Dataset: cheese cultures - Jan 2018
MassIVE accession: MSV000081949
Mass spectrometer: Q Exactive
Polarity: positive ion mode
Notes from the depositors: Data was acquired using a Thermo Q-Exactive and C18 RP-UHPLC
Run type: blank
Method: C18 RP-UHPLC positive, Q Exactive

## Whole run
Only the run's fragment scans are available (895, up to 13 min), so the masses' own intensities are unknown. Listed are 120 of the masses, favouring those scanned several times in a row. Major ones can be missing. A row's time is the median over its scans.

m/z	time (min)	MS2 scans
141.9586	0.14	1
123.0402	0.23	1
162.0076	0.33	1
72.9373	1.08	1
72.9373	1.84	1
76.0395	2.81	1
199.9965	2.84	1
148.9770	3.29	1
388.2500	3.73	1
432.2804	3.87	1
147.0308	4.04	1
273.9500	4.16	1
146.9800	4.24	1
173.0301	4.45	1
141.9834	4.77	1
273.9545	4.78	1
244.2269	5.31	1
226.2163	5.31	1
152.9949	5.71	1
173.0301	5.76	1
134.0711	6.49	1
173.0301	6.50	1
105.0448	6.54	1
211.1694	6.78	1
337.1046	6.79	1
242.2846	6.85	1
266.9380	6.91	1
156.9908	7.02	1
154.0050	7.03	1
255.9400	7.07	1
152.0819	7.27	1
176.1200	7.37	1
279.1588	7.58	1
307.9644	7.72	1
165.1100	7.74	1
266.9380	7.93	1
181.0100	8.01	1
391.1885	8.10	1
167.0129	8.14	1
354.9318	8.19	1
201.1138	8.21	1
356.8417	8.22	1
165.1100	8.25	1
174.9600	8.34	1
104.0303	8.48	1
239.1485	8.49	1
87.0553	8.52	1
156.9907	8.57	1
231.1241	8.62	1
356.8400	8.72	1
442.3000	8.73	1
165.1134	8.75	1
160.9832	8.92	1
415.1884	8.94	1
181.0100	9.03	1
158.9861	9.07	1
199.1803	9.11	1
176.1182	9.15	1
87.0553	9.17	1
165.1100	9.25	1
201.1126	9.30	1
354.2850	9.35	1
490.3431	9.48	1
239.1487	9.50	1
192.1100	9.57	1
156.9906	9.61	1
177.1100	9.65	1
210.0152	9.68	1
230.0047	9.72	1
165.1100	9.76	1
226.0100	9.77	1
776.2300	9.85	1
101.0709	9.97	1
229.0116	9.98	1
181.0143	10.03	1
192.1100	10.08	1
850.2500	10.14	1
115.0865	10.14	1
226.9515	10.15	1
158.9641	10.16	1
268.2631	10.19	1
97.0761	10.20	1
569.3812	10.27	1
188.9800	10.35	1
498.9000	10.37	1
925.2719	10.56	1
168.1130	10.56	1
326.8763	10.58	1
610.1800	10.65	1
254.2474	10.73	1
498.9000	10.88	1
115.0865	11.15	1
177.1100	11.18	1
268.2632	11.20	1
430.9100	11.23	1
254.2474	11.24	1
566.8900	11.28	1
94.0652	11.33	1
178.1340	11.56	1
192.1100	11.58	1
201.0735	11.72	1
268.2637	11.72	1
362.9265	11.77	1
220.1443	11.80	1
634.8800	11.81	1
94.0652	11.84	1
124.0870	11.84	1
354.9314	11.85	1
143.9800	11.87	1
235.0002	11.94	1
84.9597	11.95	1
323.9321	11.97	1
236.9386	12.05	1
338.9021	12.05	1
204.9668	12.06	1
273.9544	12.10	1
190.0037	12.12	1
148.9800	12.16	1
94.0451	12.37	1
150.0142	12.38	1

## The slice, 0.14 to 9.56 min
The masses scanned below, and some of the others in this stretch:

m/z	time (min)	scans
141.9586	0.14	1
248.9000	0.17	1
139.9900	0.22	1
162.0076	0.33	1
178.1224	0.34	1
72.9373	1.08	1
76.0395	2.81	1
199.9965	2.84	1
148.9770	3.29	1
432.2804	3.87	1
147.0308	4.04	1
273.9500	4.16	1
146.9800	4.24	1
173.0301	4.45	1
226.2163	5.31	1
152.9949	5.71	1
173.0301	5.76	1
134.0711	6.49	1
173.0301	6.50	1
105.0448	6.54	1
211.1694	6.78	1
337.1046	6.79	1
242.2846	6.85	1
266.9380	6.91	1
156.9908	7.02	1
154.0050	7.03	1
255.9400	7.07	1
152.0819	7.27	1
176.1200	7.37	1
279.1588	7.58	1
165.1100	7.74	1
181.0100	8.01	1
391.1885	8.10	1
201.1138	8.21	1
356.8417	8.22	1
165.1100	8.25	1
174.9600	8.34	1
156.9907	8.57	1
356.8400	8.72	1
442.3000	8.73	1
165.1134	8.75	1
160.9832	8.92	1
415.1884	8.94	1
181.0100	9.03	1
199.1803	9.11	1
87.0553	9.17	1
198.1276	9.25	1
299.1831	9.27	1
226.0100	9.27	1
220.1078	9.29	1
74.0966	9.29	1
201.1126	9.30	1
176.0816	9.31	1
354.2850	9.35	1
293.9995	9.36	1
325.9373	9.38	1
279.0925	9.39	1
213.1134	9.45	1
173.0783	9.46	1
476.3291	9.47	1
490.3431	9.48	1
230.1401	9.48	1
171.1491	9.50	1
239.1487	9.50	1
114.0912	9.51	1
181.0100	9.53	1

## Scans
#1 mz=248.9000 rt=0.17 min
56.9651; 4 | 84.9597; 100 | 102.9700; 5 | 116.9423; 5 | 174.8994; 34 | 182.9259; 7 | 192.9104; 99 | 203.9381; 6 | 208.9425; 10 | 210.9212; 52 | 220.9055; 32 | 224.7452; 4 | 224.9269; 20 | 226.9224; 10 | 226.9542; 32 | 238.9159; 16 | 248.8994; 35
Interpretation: Likely inorganic or metal-containing ion. Confidence 0.80.

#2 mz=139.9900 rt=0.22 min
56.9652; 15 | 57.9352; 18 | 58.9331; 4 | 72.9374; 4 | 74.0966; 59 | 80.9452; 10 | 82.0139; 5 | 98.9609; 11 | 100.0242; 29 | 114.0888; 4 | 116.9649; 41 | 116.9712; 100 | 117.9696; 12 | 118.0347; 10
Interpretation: Likely inorganic or metal-containing ion. Confidence 0.80.

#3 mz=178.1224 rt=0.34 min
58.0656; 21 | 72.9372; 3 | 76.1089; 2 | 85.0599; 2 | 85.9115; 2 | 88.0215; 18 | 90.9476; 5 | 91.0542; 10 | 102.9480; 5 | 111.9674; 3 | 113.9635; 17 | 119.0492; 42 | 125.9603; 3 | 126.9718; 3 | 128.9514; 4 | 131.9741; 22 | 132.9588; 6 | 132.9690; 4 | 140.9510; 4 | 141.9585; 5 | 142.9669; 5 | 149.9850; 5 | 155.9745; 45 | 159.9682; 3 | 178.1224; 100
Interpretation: Fragment formulas: 119.0492 C8H7O+, 58.0656 C3H8N+. Composition C11H16NO+; not identified further.

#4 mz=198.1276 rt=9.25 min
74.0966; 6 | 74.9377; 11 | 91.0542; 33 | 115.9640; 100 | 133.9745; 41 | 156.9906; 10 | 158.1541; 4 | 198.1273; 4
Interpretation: Composition C14H16N+; not identified further. Some main peaks are unassigned, so the spectrum may be mixed.

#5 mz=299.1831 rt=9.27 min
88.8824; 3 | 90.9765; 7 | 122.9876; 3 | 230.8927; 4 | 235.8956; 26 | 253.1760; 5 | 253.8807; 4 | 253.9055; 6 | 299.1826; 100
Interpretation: Likely inorganic or metal-containing ion. Confidence 0.80.

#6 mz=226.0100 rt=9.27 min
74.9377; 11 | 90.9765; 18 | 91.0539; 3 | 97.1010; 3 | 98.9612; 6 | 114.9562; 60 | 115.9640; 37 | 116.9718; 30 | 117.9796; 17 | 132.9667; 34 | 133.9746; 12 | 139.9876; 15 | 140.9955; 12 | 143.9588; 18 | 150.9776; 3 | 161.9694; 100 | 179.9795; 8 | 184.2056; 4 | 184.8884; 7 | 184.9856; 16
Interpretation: Likely inorganic or metal-containing ion. Confidence 0.80.

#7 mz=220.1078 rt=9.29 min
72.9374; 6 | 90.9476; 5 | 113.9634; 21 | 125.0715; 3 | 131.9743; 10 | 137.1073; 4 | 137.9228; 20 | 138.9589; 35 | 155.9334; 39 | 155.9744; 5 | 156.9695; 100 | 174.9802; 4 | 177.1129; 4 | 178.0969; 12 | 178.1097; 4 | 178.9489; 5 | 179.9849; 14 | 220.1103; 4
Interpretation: Ion formula probably C14H15NNa+. Another ion of the same compound would help confirm this. Some main peaks are unassigned, so the spectrum may be mixed.

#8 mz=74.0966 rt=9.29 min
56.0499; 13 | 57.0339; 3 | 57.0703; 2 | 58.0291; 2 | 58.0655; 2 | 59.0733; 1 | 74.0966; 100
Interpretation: Fragments: 58.0655 C3H8N+, 57.0703 C4H9+. Ion formula probably C4H12N+. Possibly formed in the source.

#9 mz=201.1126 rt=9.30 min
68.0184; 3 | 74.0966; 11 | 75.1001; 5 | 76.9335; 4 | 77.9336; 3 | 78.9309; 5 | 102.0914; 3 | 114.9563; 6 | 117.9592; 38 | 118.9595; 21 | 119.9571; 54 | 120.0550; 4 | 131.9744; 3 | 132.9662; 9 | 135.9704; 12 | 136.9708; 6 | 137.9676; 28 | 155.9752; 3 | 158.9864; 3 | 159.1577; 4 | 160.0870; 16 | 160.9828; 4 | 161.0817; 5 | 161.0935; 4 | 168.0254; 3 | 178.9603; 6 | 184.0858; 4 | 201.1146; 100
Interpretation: Likely inorganic or metal-containing ion. This scan alone may not settle the call. Confidence 0.78.

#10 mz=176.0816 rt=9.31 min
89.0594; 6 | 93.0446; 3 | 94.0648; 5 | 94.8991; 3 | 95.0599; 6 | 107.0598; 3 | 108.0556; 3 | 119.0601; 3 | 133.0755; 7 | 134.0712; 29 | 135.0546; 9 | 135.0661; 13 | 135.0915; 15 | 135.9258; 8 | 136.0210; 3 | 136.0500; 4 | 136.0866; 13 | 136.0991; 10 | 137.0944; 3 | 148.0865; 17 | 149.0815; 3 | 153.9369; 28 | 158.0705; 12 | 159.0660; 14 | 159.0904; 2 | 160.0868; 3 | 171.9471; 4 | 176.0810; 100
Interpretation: Fragments: 148.0865 C8H10N3+, 134.0712 C7H8N3+. Composition C9H10N3O+; not identified further.

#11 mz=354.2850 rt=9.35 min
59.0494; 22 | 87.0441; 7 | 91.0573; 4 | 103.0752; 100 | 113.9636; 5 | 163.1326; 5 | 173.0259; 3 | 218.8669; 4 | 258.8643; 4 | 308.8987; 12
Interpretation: Peaks explained: 163.1326 C8H19O3+, 103.0752 C5H11O2+, 87.0441 C4H7O2+, 59.0494 C3H7O+. Likely formula C17H36O6 ([M+NH4]+, ion C17H40NO6+). Confidence 0.72. Class: Organooxygen compounds.
Candidates for C17H36O6 [M+NH4]+, with the chance of each:
  CCCCOCCOCCOCOCCOCCOCCCC 0.21
  CCCCCCOCCOCCOCCOCCOCCOC 0.07
  none of these 0.72

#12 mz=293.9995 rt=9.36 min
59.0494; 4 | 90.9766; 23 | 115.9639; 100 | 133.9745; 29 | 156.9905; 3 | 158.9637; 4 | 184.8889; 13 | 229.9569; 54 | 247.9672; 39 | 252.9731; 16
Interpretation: Likely inorganic or metal-containing ion. Confidence 0.80.

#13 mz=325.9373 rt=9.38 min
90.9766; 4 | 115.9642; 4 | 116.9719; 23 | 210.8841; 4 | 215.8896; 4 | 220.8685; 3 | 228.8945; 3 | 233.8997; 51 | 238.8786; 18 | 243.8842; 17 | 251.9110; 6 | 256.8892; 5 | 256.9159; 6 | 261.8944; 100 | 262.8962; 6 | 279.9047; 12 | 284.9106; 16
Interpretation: Likely inorganic or metal-containing ion. Confidence 0.80.

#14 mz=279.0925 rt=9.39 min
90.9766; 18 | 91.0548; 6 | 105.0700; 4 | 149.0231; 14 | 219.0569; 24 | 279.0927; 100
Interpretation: Composition C18H16OP+; not identified further. This scan alone may not settle the call.

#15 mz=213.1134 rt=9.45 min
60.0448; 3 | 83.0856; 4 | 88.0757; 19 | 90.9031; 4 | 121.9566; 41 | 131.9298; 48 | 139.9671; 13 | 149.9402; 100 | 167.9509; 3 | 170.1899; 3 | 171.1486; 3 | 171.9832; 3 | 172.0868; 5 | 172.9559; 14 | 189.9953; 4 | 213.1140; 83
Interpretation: Likely inorganic or metal-containing ion. This scan alone may not settle the call. Confidence 0.78.

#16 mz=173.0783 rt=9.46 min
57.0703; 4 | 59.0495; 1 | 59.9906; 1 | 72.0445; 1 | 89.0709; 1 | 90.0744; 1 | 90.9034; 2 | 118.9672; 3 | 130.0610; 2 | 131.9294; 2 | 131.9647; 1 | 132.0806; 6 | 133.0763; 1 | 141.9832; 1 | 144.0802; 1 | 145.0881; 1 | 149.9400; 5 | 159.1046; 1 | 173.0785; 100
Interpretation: Likely inorganic or metal-containing ion. This scan alone may not settle the call. Confidence 0.78.

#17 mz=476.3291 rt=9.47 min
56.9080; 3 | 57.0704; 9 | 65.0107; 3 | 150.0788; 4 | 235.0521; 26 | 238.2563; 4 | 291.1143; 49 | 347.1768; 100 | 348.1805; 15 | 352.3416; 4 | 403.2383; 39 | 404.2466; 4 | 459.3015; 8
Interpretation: Fragments: 403.2383 C24H36O3P+, 347.1768 C20H28O3P+, 291.1143 C16H20O3P+. Tentatively bis(2,4-ditert-butylphenyl) hydrogen phosphite, CC(C)(C)c1ccc(OP(O)Oc2ccc(C(C)(C)C)cc2C(C)(C)C)c(C(C)(C)C)c1 (C28H43O3P, [M+NH4]+). Confidence 0.58.
Candidates for C28H43O3P [M+NH4]+, with the chance of each:
  bis(2,4-ditert-butylphenyl) hydrogen phosphite, CC(C)(C)c1ccc(OP(O)Oc2ccc(C(C)(C)C)cc2C(C)(C)C)c(C(C)(C)C)c1 0.58
  none of these 0.42

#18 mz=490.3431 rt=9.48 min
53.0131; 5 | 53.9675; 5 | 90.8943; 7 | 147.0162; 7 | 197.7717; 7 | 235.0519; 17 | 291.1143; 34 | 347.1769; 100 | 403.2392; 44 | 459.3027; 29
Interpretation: Ion formula probably C29H49NO3P+. Another ion of the same compound would help confirm this. Confidence 0.60.

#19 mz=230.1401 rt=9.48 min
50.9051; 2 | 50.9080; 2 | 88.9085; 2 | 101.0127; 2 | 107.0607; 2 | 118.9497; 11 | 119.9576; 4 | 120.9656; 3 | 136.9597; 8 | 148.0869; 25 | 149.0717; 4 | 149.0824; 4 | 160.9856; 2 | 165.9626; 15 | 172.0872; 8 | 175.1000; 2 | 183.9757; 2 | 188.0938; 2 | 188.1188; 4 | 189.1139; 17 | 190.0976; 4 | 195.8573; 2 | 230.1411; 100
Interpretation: Composition C12H16N5+; not identified further. This scan alone may not settle the call. Confidence 0.98.

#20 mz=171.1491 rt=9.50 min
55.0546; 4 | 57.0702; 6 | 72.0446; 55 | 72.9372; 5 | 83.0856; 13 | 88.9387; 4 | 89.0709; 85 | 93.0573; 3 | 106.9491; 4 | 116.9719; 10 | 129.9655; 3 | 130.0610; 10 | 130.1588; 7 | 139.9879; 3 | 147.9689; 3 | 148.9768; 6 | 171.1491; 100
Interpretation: Fragments: 89.0709 C3H9N2O+, 72.0446 C3H6NO+. Tentatively 3-Cyclohexyl-1,1-dimethylurea, CN(C)C(=O)NC1CCCCC1 (C9H18N2O, [M+H]+). Confidence 0.53.
Candidates for C9H18N2O [M+H]+, with the chance of each:
  3-Cyclohexyl-1,1-dimethylurea, CN(C)C(=O)NC1CCCCC1 0.53
  none of these 0.47

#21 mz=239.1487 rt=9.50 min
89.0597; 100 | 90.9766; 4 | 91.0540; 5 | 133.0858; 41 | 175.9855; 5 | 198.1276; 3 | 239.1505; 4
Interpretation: Assigned product ions: 133.0858 C6H13O3+, 91.0540 C7H7+, 89.0597 C4H9O2+. Tentatively pentaethylene glycol, OCCOCCOCCOCCOCCO (C10H22O6, [M+H]+). Confidence 0.66. Class: Organooxygen compounds.
Candidates for C10H22O6 [M+H]+, with the chance of each:
  pentaethylene glycol, OCCOCCOCCOCCOCCO 0.66
  none of these 0.34

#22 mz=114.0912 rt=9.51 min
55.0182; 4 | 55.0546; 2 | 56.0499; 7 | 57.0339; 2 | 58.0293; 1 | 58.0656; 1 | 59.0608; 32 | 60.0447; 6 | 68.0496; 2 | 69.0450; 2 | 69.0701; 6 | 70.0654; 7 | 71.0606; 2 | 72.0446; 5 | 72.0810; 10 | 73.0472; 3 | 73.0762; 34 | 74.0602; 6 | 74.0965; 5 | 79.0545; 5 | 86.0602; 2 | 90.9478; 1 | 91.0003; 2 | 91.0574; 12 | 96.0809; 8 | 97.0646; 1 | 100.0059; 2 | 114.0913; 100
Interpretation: Fragment formulas: 96.0809 C6H10N+, 72.0810 C4H10N+, 70.0654 C4H8N+, 56.0499 C3H6N+. Likely formula C6H11NO ([M+H]+, ion C6H12NO+).

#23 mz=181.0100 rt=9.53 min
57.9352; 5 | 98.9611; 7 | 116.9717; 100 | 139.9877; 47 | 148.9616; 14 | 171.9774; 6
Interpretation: Likely inorganic or metal-containing ion. Confidence 0.80.

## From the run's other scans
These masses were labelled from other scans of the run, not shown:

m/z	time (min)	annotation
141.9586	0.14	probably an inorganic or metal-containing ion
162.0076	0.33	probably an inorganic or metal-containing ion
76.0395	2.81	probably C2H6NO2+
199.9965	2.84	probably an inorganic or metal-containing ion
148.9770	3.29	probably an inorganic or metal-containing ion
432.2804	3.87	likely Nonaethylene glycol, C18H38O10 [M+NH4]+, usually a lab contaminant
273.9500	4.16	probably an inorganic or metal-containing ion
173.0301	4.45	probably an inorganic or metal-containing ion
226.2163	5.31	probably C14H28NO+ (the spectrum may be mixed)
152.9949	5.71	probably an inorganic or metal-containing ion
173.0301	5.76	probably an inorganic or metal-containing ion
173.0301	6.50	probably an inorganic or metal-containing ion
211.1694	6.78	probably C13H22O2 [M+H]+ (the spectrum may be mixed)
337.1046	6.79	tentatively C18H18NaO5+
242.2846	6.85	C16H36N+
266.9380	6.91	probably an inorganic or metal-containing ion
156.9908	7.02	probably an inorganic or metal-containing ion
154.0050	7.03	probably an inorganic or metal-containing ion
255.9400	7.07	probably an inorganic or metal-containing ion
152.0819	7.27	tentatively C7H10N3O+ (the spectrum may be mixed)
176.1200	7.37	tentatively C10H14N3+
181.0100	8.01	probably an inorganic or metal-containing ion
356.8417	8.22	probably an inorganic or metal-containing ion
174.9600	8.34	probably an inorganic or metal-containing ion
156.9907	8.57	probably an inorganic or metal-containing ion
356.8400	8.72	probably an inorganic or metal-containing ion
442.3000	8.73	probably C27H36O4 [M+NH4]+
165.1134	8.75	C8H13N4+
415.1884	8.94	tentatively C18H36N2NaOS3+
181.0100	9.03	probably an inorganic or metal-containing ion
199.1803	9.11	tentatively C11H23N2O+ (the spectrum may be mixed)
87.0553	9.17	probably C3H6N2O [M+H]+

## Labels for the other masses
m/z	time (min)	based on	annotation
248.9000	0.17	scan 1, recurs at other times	probably an inorganic or metal-containing ion (perhaps background, or a peak's tail)
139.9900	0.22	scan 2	probably an inorganic or metal-containing ion
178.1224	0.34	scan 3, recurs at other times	probably C11H16NO+ (perhaps background, or a peak's tail)
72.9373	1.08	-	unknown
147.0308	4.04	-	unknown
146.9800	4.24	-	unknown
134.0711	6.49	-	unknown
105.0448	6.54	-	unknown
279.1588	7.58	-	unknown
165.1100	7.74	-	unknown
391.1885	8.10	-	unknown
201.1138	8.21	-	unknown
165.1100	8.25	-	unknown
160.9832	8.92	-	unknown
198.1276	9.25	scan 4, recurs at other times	probably C14H16N+ (the spectrum may be mixed) (perhaps background, or a peak's tail)
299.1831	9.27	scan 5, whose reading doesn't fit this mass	unknown
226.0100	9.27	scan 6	probably an inorganic or metal-containing ion
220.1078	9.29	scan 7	tentatively C14H15NNa+ (the spectrum may be mixed)
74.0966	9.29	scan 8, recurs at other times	tentatively C4H12N+ (perhaps background, or a peak's tail)
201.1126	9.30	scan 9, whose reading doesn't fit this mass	unknown
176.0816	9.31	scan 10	probably C9H10N3O+
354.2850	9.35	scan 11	probably C17H36O6 [M+NH4]+
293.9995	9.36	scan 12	probably an inorganic or metal-containing ion
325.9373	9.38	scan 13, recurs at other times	probably an inorganic or metal-containing ion (perhaps background, or a peak's tail)
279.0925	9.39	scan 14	probably C18H16OP+
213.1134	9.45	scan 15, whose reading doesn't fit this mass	unknown
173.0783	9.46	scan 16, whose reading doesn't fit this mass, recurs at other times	unknown (perhaps background, or a peak's tail)
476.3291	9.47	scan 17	tentatively bis(2,4-ditert-butylphenyl) hydrogen phosphite, C28H43O3P [M+NH4]+, usually a lab contaminant
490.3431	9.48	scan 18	tentatively C29H49NO3P+
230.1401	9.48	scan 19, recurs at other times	probably C12H16N5+ (perhaps background, or a peak's tail)
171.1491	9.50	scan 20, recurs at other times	tentatively 3-Cyclohexyl-1,1-dimethylurea, C9H18N2O [M+H]+ (perhaps background, or a peak's tail)
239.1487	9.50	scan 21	tentatively pentaethylene glycol, C10H22O6 [M+H]+, usually a lab contaminant
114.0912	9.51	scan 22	probably C6H11NO [M+H]+
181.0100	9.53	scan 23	probably an inorganic or metal-containing ion